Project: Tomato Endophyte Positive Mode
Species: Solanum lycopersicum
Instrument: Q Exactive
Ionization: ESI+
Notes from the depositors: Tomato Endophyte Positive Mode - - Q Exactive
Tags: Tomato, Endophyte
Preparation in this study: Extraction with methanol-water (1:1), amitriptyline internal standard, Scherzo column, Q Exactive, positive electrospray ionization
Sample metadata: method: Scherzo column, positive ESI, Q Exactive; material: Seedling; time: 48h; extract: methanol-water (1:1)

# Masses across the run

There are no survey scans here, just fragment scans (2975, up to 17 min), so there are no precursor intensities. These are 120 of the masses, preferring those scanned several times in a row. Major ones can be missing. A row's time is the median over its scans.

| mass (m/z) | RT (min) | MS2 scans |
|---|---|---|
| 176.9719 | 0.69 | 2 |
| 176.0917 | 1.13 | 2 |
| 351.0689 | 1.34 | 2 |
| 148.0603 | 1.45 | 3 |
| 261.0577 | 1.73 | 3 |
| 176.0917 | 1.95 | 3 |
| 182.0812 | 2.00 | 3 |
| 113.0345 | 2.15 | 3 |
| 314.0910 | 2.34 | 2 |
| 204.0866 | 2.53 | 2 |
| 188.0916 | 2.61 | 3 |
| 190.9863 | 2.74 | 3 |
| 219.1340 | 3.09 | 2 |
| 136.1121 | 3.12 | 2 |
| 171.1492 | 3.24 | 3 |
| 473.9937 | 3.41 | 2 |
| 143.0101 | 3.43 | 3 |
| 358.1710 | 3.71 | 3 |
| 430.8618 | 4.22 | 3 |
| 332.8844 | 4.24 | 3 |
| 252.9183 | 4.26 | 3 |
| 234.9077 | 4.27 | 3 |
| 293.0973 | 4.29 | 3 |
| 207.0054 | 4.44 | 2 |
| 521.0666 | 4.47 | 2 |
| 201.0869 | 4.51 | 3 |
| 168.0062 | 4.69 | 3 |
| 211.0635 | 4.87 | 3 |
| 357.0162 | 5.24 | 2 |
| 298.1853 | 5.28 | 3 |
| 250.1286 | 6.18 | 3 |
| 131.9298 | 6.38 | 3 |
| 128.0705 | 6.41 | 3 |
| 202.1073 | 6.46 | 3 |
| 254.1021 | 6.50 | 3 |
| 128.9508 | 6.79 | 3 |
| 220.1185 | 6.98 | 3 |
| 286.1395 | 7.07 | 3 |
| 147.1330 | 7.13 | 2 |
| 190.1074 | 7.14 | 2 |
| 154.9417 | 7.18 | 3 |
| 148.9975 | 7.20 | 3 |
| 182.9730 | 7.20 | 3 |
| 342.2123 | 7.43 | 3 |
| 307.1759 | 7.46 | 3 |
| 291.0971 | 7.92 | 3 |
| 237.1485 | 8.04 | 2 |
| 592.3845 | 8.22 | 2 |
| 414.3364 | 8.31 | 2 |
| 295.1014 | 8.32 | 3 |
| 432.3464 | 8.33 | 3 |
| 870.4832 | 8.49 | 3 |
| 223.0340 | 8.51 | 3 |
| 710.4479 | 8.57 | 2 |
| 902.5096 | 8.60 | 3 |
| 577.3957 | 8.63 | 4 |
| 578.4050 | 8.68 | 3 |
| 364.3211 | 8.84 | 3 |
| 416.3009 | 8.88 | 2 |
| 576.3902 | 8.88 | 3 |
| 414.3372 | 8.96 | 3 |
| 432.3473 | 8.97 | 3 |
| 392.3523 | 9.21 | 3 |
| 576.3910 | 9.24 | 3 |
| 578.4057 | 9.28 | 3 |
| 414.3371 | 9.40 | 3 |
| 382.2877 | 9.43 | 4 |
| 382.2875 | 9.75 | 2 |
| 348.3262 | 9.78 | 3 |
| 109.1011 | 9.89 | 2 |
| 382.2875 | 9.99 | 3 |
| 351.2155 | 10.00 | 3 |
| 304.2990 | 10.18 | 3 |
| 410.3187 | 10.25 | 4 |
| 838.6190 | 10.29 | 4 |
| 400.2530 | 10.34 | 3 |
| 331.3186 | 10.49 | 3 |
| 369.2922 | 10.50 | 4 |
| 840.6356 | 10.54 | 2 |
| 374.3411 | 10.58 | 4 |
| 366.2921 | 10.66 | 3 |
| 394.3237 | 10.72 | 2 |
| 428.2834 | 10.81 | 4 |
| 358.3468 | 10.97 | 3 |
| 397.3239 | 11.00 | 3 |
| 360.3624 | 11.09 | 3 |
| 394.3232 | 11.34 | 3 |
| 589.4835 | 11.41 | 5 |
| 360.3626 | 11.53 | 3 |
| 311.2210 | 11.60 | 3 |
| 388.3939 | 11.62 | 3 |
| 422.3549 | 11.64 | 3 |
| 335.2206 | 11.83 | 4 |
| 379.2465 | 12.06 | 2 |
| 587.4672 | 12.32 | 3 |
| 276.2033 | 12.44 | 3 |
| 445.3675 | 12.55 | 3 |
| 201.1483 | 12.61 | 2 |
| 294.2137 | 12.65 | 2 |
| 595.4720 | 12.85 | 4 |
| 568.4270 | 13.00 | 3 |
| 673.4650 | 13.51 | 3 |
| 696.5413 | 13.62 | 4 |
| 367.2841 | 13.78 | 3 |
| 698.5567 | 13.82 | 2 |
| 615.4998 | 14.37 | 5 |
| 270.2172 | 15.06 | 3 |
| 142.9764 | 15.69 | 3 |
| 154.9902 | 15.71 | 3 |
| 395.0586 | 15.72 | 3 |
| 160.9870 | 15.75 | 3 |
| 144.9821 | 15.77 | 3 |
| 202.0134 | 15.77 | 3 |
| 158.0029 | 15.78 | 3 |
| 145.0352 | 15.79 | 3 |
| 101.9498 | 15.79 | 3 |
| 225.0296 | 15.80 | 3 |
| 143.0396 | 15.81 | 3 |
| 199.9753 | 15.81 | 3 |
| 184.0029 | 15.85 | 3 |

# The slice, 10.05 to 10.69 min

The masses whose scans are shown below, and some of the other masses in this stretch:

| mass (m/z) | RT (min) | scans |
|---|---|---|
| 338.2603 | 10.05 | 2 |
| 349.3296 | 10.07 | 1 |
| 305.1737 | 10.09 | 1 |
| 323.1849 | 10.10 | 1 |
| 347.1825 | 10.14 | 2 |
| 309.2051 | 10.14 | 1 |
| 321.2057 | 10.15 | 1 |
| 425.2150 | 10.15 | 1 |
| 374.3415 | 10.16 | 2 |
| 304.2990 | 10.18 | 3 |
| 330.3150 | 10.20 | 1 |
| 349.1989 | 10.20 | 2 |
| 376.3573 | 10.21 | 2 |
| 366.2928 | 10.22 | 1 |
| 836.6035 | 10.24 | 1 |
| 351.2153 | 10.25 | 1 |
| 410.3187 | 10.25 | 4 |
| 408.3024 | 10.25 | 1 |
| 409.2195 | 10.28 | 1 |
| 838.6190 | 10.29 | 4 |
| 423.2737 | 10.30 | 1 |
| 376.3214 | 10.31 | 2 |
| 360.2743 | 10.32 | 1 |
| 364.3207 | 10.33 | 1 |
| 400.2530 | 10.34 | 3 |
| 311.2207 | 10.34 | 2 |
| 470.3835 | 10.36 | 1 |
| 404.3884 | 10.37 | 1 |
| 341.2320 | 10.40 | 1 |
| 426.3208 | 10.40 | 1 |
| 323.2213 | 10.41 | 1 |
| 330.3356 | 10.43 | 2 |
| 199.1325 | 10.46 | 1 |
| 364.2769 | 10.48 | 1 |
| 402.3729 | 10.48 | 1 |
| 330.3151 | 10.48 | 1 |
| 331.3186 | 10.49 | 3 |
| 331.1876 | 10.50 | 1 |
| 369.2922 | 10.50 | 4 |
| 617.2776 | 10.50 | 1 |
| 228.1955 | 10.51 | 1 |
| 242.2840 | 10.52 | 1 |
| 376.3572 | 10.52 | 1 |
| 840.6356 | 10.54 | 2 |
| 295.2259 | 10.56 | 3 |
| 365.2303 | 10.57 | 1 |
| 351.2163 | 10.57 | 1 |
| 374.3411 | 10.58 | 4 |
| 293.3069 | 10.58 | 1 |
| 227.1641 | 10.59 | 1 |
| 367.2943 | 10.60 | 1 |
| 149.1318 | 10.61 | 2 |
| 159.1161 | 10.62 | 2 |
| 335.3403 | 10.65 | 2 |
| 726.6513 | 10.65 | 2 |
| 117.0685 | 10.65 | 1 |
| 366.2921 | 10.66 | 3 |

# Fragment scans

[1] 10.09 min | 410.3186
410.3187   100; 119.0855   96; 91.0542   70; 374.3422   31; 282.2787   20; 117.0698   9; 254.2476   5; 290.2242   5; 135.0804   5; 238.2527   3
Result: Mass differences fit HCl to 374.3422. Fragments with one fitting formula: 135.0804 C9H11O+, 119.0855 C9H11+, 117.0698 C9H9+, 91.0542 C7H7+. Commonly read as 91.0542 (benzyl or tropylium), though other structures fit.

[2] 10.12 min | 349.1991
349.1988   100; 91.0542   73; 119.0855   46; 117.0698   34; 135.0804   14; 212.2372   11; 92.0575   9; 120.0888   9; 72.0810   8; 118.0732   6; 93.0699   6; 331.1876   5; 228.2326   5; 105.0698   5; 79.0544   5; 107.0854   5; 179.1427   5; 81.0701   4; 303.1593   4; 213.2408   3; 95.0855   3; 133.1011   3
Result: Tentative composition C18H30NaO5+. Estimated probability 0.59.
Peaks: 79.0544 = C6H7+; 81.0701 = C6H9+; 91.0542 = C7H7+; 93.0699 = C7H9+; 95.0855 = C7H11+; 105.0698 = C8H9+; 107.0854 = C8H11+; 117.0698 = C9H9+; 119.0855 = C9H11+; 133.1011 = C10H13+; 135.0804 = C9H11O+; 179.1427 = C12H19O+; 331.1876 = C18H28NaO4+ loss of H2O; 349.1988 = C18H30NaO5+ precursor

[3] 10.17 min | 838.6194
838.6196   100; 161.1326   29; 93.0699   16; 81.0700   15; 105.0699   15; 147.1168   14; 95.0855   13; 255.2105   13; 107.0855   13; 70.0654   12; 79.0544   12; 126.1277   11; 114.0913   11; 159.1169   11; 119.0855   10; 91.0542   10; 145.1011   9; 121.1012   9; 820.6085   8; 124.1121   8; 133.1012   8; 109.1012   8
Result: Mass differences fit H2O to 820.6085. Fragments with one fitting formula: 161.1326 C12H17+, 159.1169 C12H15+, 147.1168 C11H15+, 145.1011 C11H13+, 133.1012 C10H13+, 126.1277 C8H16N+, 124.1121 C8H14N+, 121.1012 C9H13+, 119.0855 C9H11+, 114.0913 C6H12NO+, 109.1012 C8H13+, 107.0855 C8H11+, 105.0699 C8H9+, 95.0855 C7H11+, 93.0699 C7H9+, 91.0542 C7H7+, 81.0700 C6H9+, 79.0544 C6H7+, 70.0654 C4H8N+. Commonly read as 91.0542 (benzyl or tropylium), 70.0654 (proline immonium), though other structures fit.

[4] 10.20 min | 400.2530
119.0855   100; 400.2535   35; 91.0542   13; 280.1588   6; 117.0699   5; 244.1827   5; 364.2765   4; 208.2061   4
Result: Tentative composition C23H40Cl2N+. Estimated probability 0.73.
Peaks: 91.0542 = C7H7+; 117.0699 = C9H9+; 119.0855 = C9H11+; 244.1827 = C14H27ClN+; 280.1588 = C14H28Cl2N+; 364.2765 = C23H39ClN+ loss of HCl; 400.2535 = C23H40Cl2N+ precursor

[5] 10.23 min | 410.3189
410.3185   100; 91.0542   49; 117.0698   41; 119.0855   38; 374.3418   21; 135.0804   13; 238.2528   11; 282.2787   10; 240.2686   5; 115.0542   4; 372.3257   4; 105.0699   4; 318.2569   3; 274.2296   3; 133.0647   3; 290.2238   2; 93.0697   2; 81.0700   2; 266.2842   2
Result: Mass differences fit HCl to 374.3418. Fragments with one fitting formula: 135.0804 C9H11O+, 119.0855 C9H11+, 117.0698 C9H9+, 115.0542 C9H7+, 105.0699 C8H9+, 91.0542 C7H7+. Commonly read as 91.0542 (benzyl or tropylium), though other structures fit.

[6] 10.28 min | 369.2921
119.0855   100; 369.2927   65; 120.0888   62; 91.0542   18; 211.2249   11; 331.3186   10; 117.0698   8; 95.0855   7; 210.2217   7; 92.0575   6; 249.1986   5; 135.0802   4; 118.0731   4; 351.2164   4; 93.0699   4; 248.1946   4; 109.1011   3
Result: Fragments with one fitting formula: 119.0855 C9H11+, 117.0698 C9H9+, 95.0855 C7H11+, 91.0542 C7H7+. Commonly read as 91.0542 (benzyl or tropylium), though other structures fit.

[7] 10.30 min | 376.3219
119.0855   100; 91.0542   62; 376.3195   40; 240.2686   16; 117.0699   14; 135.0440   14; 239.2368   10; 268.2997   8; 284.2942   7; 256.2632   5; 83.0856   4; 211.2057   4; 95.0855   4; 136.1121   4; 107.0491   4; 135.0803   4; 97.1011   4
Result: Composition C24H42NO2+; not identified further. Estimated probability 0.99.
Peaks: 83.0856 = C6H11+; 91.0542 = C7H7+; 117.0699 = C9H9+; 119.0855 = C9H11+; 135.0440 = C8H7O2+; 211.2057 = C14H27O+; 239.2368 = C16H31O+; 240.2686 = C16H34N+; 256.2632 = C16H34NO+; 268.2997 = C18H38N+; 284.2942 = C18H38NO+ loss of C6H4O; 376.3195 = C24H42NO2+ precursor

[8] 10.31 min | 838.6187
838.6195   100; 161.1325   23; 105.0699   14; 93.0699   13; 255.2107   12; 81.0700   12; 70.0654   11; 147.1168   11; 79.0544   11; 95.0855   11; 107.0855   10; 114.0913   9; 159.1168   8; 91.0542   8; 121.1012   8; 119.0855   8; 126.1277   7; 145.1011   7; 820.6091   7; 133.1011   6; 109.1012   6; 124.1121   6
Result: Mass differences fit H2O to 820.6091. Fragments with one fitting formula: 161.1325 C12H17+, 159.1168 C12H15+, 147.1168 C11H15+, 145.1011 C11H13+, 133.1011 C10H13+, 126.1277 C8H16N+, 124.1121 C8H14N+, 121.1012 C9H13+, 119.0855 C9H11+, 114.0913 C6H12NO+, 109.1012 C8H13+, 107.0855 C8H11+, 105.0699 C8H9+, 95.0855 C7H11+, 93.0699 C7H9+, 91.0542 C7H7+, 81.0700 C6H9+, 79.0544 C6H7+, 70.0654 C4H8N+. Commonly read as 91.0542 (benzyl or tropylium), 70.0654 (proline immonium), though other structures fit.

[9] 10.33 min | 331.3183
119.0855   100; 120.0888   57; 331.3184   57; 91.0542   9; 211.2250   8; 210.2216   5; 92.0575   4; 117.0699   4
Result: Tentative composition C23H40N+. The selected precursor is its M+1 isotope peak. Estimated probability 0.80.

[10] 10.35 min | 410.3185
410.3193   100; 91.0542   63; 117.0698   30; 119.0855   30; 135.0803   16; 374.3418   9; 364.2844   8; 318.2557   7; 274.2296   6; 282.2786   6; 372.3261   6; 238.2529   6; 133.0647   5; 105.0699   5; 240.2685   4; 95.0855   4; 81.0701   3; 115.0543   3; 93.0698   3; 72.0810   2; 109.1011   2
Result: Mass differences fit HCl to 374.3418. Fragments with one fitting formula: 135.0803 C9H11O+, 119.0855 C9H11+, 117.0698 C9H9+, 105.0699 C8H9+, 95.0855 C7H11+, 91.0542 C7H7+. Commonly read as 91.0542 (benzyl or tropylium), though other structures fit.

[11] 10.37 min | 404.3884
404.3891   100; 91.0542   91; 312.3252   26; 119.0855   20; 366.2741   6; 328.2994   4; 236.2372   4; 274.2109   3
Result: C27H50NO+; most likely C27H50NO as [M]+. No structure assigned. Estimated probability 0.85. Likely class: Benzene and substituted derivatives.
Chance of each structure for C27H50NO [M]+: CCCCCCCCCCCCCCCCC(O)C[N+](C)(C)Cc1ccccc1 (in silico) 15%; something else 85%
Peaks: 91.0542 = C7H7+; 119.0855 = C9H11+; 236.2372 = C16H30N+; 312.3252 = C20H42NO+ loss of C7H8; 404.3891 = C27H50NO+ precursor

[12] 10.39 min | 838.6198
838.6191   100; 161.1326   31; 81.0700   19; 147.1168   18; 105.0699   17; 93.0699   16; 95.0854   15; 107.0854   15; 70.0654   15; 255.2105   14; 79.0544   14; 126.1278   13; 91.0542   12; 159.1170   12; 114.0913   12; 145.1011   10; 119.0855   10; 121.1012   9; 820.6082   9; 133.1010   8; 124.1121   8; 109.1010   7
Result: Mass differences fit H2O to 820.6082. Fragments with one fitting formula: 161.1326 C12H17+, 159.1170 C12H15+, 147.1168 C11H15+, 145.1011 C11H13+, 133.1010 C10H13+, 126.1278 C8H16N+, 124.1121 C8H14N+, 121.1012 C9H13+, 119.0855 C9H11+, 114.0913 C6H12NO+, 109.1010 C8H13+, 107.0854 C8H11+, 105.0699 C8H9+, 95.0854 C7H11+, 93.0699 C7H9+, 91.0542 C7H7+, 81.0700 C6H9+, 79.0544 C6H7+, 70.0654 C4H8N+. Commonly read as 91.0542 (benzyl or tropylium), 70.0654 (proline immonium), though other structures fit.

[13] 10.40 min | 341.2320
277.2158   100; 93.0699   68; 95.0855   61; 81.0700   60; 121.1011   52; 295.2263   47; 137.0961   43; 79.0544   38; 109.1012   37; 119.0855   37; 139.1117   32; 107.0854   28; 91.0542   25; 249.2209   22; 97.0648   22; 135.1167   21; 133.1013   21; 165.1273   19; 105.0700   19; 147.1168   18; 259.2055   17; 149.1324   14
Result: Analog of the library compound (O=C(O)CCCCCCCCCCC(=O)CCCCC(=O)O); mass difference +26.0157, +C2H2. (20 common, 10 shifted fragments) That gives C19H32O5 ([M+H]+). The link is tentative.
Peaks: 79.0544 = C6H7+; 81.0700 = C6H9+; 91.0542 = C7H7+; 93.0699 = C7H9+; 95.0855 = C7H11+; 97.0648 = C6H9O+; 105.0700 = C8H9+; 107.0854 = C8H11+; 109.1012 = C8H13+; 119.0855 = C9H11+; 121.1011 = C9H13+; 133.1013 = C10H13+; 135.1167 = C10H15+; 137.0961 = C9H13O+; 147.1168 = C11H15+; 149.1324 = C11H17+; 259.2055 = C18H27O+; 277.2158 = C18H29O2+ loss of CH2O2 + H2O

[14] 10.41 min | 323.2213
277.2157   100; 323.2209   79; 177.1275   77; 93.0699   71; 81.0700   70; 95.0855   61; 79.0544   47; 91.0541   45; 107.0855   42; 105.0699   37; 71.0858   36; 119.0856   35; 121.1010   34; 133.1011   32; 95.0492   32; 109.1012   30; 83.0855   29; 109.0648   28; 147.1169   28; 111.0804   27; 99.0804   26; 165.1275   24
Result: Elutes with scan 13, and together they fit one molecule, C19H32O5, as [M+H]+ there and [M+H-H2O]+ here. The ion is then C19H31O4+.
Peaks: 71.0858 = C5H11+; 79.0544 = C6H7+; 81.0700 = C6H9+; 83.0855 = C6H11+; 91.0541 = C7H7+; 93.0699 = C7H9+; 95.0492 = C6H7O+; 95.0855 = C7H11+; 99.0804 = C6H11O+; 105.0699 = C8H9+; 107.0855 = C8H11+; 109.0648 = C7H9O+; 109.1012 = C8H13+; 111.0804 = C7H11O+; 119.0856 = C9H11+; 121.1010 = C9H13+; 133.1011 = C10H13+; 147.1169 = C11H15+; 165.1275 = C11H17O+; 177.1275 = C12H17O+; 277.2157 = C18H29O2+ loss of CH2O2; 323.2209 = C19H31O4+ precursor

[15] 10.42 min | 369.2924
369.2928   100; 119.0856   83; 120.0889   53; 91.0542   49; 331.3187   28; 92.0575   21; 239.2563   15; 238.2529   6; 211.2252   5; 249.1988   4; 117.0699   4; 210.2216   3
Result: Fragments with one fitting formula: 119.0856 C9H11+, 91.0542 C7H7+. Commonly read as 91.0542 (benzyl or tropylium), though other structures fit.

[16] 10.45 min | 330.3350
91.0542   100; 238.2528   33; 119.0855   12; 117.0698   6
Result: Composition C20H44NO2+; not identified further. This scan alone may not settle the call.

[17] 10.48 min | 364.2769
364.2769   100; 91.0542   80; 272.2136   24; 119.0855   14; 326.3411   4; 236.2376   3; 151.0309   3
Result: Fragments with one fitting formula: 119.0855 C9H11+, 91.0542 C7H7+. Commonly read as 91.0542 (benzyl or tropylium), though other structures fit.

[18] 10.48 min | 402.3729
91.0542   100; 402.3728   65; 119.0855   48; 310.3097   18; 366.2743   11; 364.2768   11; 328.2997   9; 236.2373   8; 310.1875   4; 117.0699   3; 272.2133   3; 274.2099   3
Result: Composition C27H48NO+; not identified further. Estimated probability 0.99.
Peaks: 91.0542 = C7H7+; 119.0855 = C9H11+; 236.2373 = C16H30N+; 310.3097 = C20H40NO+ loss of C7H8; 328.2997 = C23H38N+ loss of C4H10O; 402.3728 = C27H48NO+ precursor

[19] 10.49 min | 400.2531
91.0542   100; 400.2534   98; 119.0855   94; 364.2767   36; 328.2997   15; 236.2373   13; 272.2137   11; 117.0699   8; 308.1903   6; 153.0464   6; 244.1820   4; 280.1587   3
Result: C23H40Cl2N+; most likely C23H39Cl2N as [M+H]+. No structure assigned. Estimated probability 0.73. Likely class: Benzene and substituted derivatives.
Peaks: 91.0542 = C7H7+; 117.0699 = C9H9+; 119.0855 = C9H11+; 153.0464 = C9H10Cl+; 236.2373 = C16H30N+; 244.1820 = C14H27ClN+; 272.2137 = C16H31ClN+; 308.1903 = C16H32Cl2N+ loss of C7H8; 364.2767 = C23H39ClN+ loss of HCl; 400.2534 = C23H40Cl2N+ precursor

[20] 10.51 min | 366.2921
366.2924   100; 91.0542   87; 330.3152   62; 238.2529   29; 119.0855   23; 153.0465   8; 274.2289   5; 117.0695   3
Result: C23H41ClN+; most likely C23H40ClN as [M+H]+. No structure assigned. Estimated probability 0.71. Likely class: Benzene and substituted derivatives.
Peaks: 91.0542 = C7H7+; 119.0855 = C9H11+; 153.0465 = C9H10Cl+; 238.2529 = C16H32N+; 274.2289 = C16H33ClN+ loss of C7H8; 330.3152 = C23H40N+ loss of HCl; 366.2924 = C23H41ClN+ precursor

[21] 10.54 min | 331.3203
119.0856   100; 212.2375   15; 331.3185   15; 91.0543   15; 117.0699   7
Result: Candidate ion formulas, none certain: C20H43O3+ 0.60. If right, neutral C20H42O3, [M+H]+. Fragments with one fitting formula: 119.0856 C9H11+, 117.0699 C9H9+, 91.0543 C7H7+.

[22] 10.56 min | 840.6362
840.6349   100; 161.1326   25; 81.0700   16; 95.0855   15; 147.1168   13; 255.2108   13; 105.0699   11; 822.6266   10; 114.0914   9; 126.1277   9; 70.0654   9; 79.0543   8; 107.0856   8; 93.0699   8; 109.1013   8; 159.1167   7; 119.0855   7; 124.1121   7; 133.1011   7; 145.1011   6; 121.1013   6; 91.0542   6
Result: Mass differences fit H2O to 822.6266. Fragments with one fitting formula: 161.1326 C12H17+, 159.1167 C12H15+, 147.1168 C11H15+, 145.1011 C11H13+, 133.1011 C10H13+, 126.1277 C8H16N+, 124.1121 C8H14N+, 121.1013 C9H13+, 119.0855 C9H11+, 114.0914 C6H12NO+, 109.1013 C8H13+, 107.0856 C8H11+, 105.0699 C8H9+, 95.0855 C7H11+, 93.0699 C7H9+, 91.0542 C7H7+, 81.0700 C6H9+, 79.0543 C6H7+, 70.0654 C4H8N+. Commonly read as 91.0542 (benzyl or tropylium), 70.0654 (proline immonium), though other structures fit.

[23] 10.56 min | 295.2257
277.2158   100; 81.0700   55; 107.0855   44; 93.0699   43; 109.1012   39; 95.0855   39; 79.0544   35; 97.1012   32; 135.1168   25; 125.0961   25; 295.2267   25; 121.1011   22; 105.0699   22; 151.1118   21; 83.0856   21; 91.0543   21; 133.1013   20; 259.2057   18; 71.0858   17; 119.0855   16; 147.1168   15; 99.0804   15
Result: A weak lead: FA 18:3;O, C18H30O3, [M+H]+. Estimated probability 0.54.
Peaks: 71.0858 = C5H11+; 79.0544 = C6H7+; 81.0700 = C6H9+; 83.0856 = C6H11+; 91.0543 = C7H7+; 93.0699 = C7H9+; 95.0855 = C7H11+; 97.1012 = C7H13+; 99.0804 = C6H11O+; 105.0699 = C8H9+; 107.0855 = C8H11+; 109.1012 = C8H13+; 119.0855 = C9H11+; 121.1011 = C9H13+; 125.0961 = C8H13O+; 133.1013 = C10H13+; 135.1168 = C10H15+; 147.1168 = C11H15+; 151.1118 = C10H15O+; 259.2057 = C18H27O+ loss of 2 H2O; 277.2158 = C18H29O2+ loss of H2O; 295.2267 = C18H31O3+ precursor

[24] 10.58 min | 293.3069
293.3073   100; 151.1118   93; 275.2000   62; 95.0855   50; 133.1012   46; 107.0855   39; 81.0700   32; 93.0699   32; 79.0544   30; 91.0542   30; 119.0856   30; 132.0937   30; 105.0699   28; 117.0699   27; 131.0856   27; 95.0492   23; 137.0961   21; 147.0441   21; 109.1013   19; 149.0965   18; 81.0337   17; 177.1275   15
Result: Fragments with one fitting formula: 93.0699 C7H9+, 91.0542 C7H7+, 81.0700 C6H9+, 81.0337 C5H5O+, 79.0544 C6H7+. Commonly read as 91.0542 (benzyl or tropylium), though other structures fit.

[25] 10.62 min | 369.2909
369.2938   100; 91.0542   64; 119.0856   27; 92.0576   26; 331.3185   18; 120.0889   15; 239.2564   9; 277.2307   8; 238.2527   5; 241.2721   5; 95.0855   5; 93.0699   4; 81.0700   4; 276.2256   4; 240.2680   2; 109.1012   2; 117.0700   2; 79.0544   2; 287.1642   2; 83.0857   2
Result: Fragments with one fitting formula: 119.0856 C9H11+, 95.0855 C7H11+, 93.0699 C7H9+, 91.0542 C7H7+, 81.0700 C6H9+. Commonly read as 91.0542 (benzyl or tropylium), though other structures fit.

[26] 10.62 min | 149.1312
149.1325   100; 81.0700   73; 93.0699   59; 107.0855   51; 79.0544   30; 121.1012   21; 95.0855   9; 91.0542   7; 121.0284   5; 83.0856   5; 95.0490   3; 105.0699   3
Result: Mass differences fit C2H4 to 121.1012, C3H6 to 107.0855, C4H8 to 93.0699. Fragments with one fitting formula: 121.1012 C9H13+, 107.0855 C8H11+, 95.0855 C7H11+, 93.0699 C7H9+, 91.0542 C7H7+, 83.0856 C6H11+, 81.0700 C6H9+, 79.0544 C6H7+.

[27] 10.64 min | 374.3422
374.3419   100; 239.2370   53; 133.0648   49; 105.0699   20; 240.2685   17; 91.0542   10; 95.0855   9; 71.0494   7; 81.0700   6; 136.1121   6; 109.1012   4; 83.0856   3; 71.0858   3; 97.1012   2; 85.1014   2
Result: Tentative composition C25H44NO+. Estimated probability 0.51.
Peaks: 71.0494 = C4H7O+; 71.0858 = C5H11+; 81.0700 = C6H9+; 83.0856 = C6H11+; 91.0542 = C7H7+; 95.0855 = C7H11+; 105.0699 = C8H9+; 109.1012 = C8H13+; 133.0648 = C9H9O+; 136.1121 = C9H14N+; 239.2370 = C16H31O+; 240.2685 = C16H34N+; 374.3419 = C25H44NO+ precursor

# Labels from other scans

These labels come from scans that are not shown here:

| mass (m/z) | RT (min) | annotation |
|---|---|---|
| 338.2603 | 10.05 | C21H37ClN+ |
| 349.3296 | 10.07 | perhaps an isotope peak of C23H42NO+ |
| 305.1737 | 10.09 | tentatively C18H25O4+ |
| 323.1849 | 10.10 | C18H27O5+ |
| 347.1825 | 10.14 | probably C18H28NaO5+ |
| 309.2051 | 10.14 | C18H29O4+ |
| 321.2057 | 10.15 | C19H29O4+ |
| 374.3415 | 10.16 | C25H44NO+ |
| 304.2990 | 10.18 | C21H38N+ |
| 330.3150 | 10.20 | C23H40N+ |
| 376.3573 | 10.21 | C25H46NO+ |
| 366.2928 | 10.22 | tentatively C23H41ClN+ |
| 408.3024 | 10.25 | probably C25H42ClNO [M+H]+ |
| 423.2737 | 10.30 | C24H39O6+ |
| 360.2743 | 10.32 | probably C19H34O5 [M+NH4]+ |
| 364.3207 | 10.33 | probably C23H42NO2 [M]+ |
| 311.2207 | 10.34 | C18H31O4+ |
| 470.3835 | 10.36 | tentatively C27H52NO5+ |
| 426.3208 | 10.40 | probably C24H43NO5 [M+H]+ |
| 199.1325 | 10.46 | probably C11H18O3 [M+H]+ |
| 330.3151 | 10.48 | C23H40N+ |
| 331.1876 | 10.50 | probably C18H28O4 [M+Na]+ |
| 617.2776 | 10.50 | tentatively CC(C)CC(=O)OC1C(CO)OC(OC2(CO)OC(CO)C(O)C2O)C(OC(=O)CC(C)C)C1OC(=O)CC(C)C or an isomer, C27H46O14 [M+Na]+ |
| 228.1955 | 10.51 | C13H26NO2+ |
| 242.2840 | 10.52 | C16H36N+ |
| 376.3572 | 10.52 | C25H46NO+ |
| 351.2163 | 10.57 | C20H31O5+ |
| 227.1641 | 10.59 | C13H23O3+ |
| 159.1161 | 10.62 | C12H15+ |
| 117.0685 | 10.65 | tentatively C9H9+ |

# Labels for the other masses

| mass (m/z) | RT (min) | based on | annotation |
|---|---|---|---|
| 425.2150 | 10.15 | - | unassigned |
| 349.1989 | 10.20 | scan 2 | tentatively C18H30NaO5+ |
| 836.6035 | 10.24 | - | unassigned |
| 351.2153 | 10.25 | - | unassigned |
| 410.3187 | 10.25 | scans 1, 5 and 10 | unassigned |
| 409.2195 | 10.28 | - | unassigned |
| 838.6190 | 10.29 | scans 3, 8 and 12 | unassigned |
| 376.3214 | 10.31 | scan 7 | C24H42NO2+ |
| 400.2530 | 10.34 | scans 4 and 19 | probably C23H39Cl2N [M+H]+ |
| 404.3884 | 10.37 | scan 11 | probably C27H50NO [M]+ |
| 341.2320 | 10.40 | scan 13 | probably C19H32O5 [M+H]+ |
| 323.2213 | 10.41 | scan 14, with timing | probably [M+H-H2O]+ of the molecule that gives 341.2320 (C19H32O5) |
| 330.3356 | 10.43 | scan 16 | probably C20H44NO2+ |
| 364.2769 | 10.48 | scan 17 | unassigned |
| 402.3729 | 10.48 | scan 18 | C27H48NO+ |
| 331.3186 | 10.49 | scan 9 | perhaps an isotope peak of C23H40N+ |
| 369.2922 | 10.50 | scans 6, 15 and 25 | unassigned |
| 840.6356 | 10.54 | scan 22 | unassigned |
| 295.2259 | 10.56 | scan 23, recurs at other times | tentatively FA 18:3;O, C18H30O3 [M+H]+ (perhaps background, or a peak's tail) |
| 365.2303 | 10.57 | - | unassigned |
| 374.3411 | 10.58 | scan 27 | tentatively C25H44NO+ |
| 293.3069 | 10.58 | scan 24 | unassigned |
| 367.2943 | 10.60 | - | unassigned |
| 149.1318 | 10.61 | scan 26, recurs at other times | unassigned (perhaps background, or a peak's tail) |
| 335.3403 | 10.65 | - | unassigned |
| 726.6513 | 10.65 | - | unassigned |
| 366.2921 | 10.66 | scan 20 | probably C23H40ClN [M+H]+ |

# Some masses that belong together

- At 10.40 min, 2 masses probably come from one molecule, C19H32O5: 341.2320 [M+H]+ and 323.2213 [M+H-H2O]+.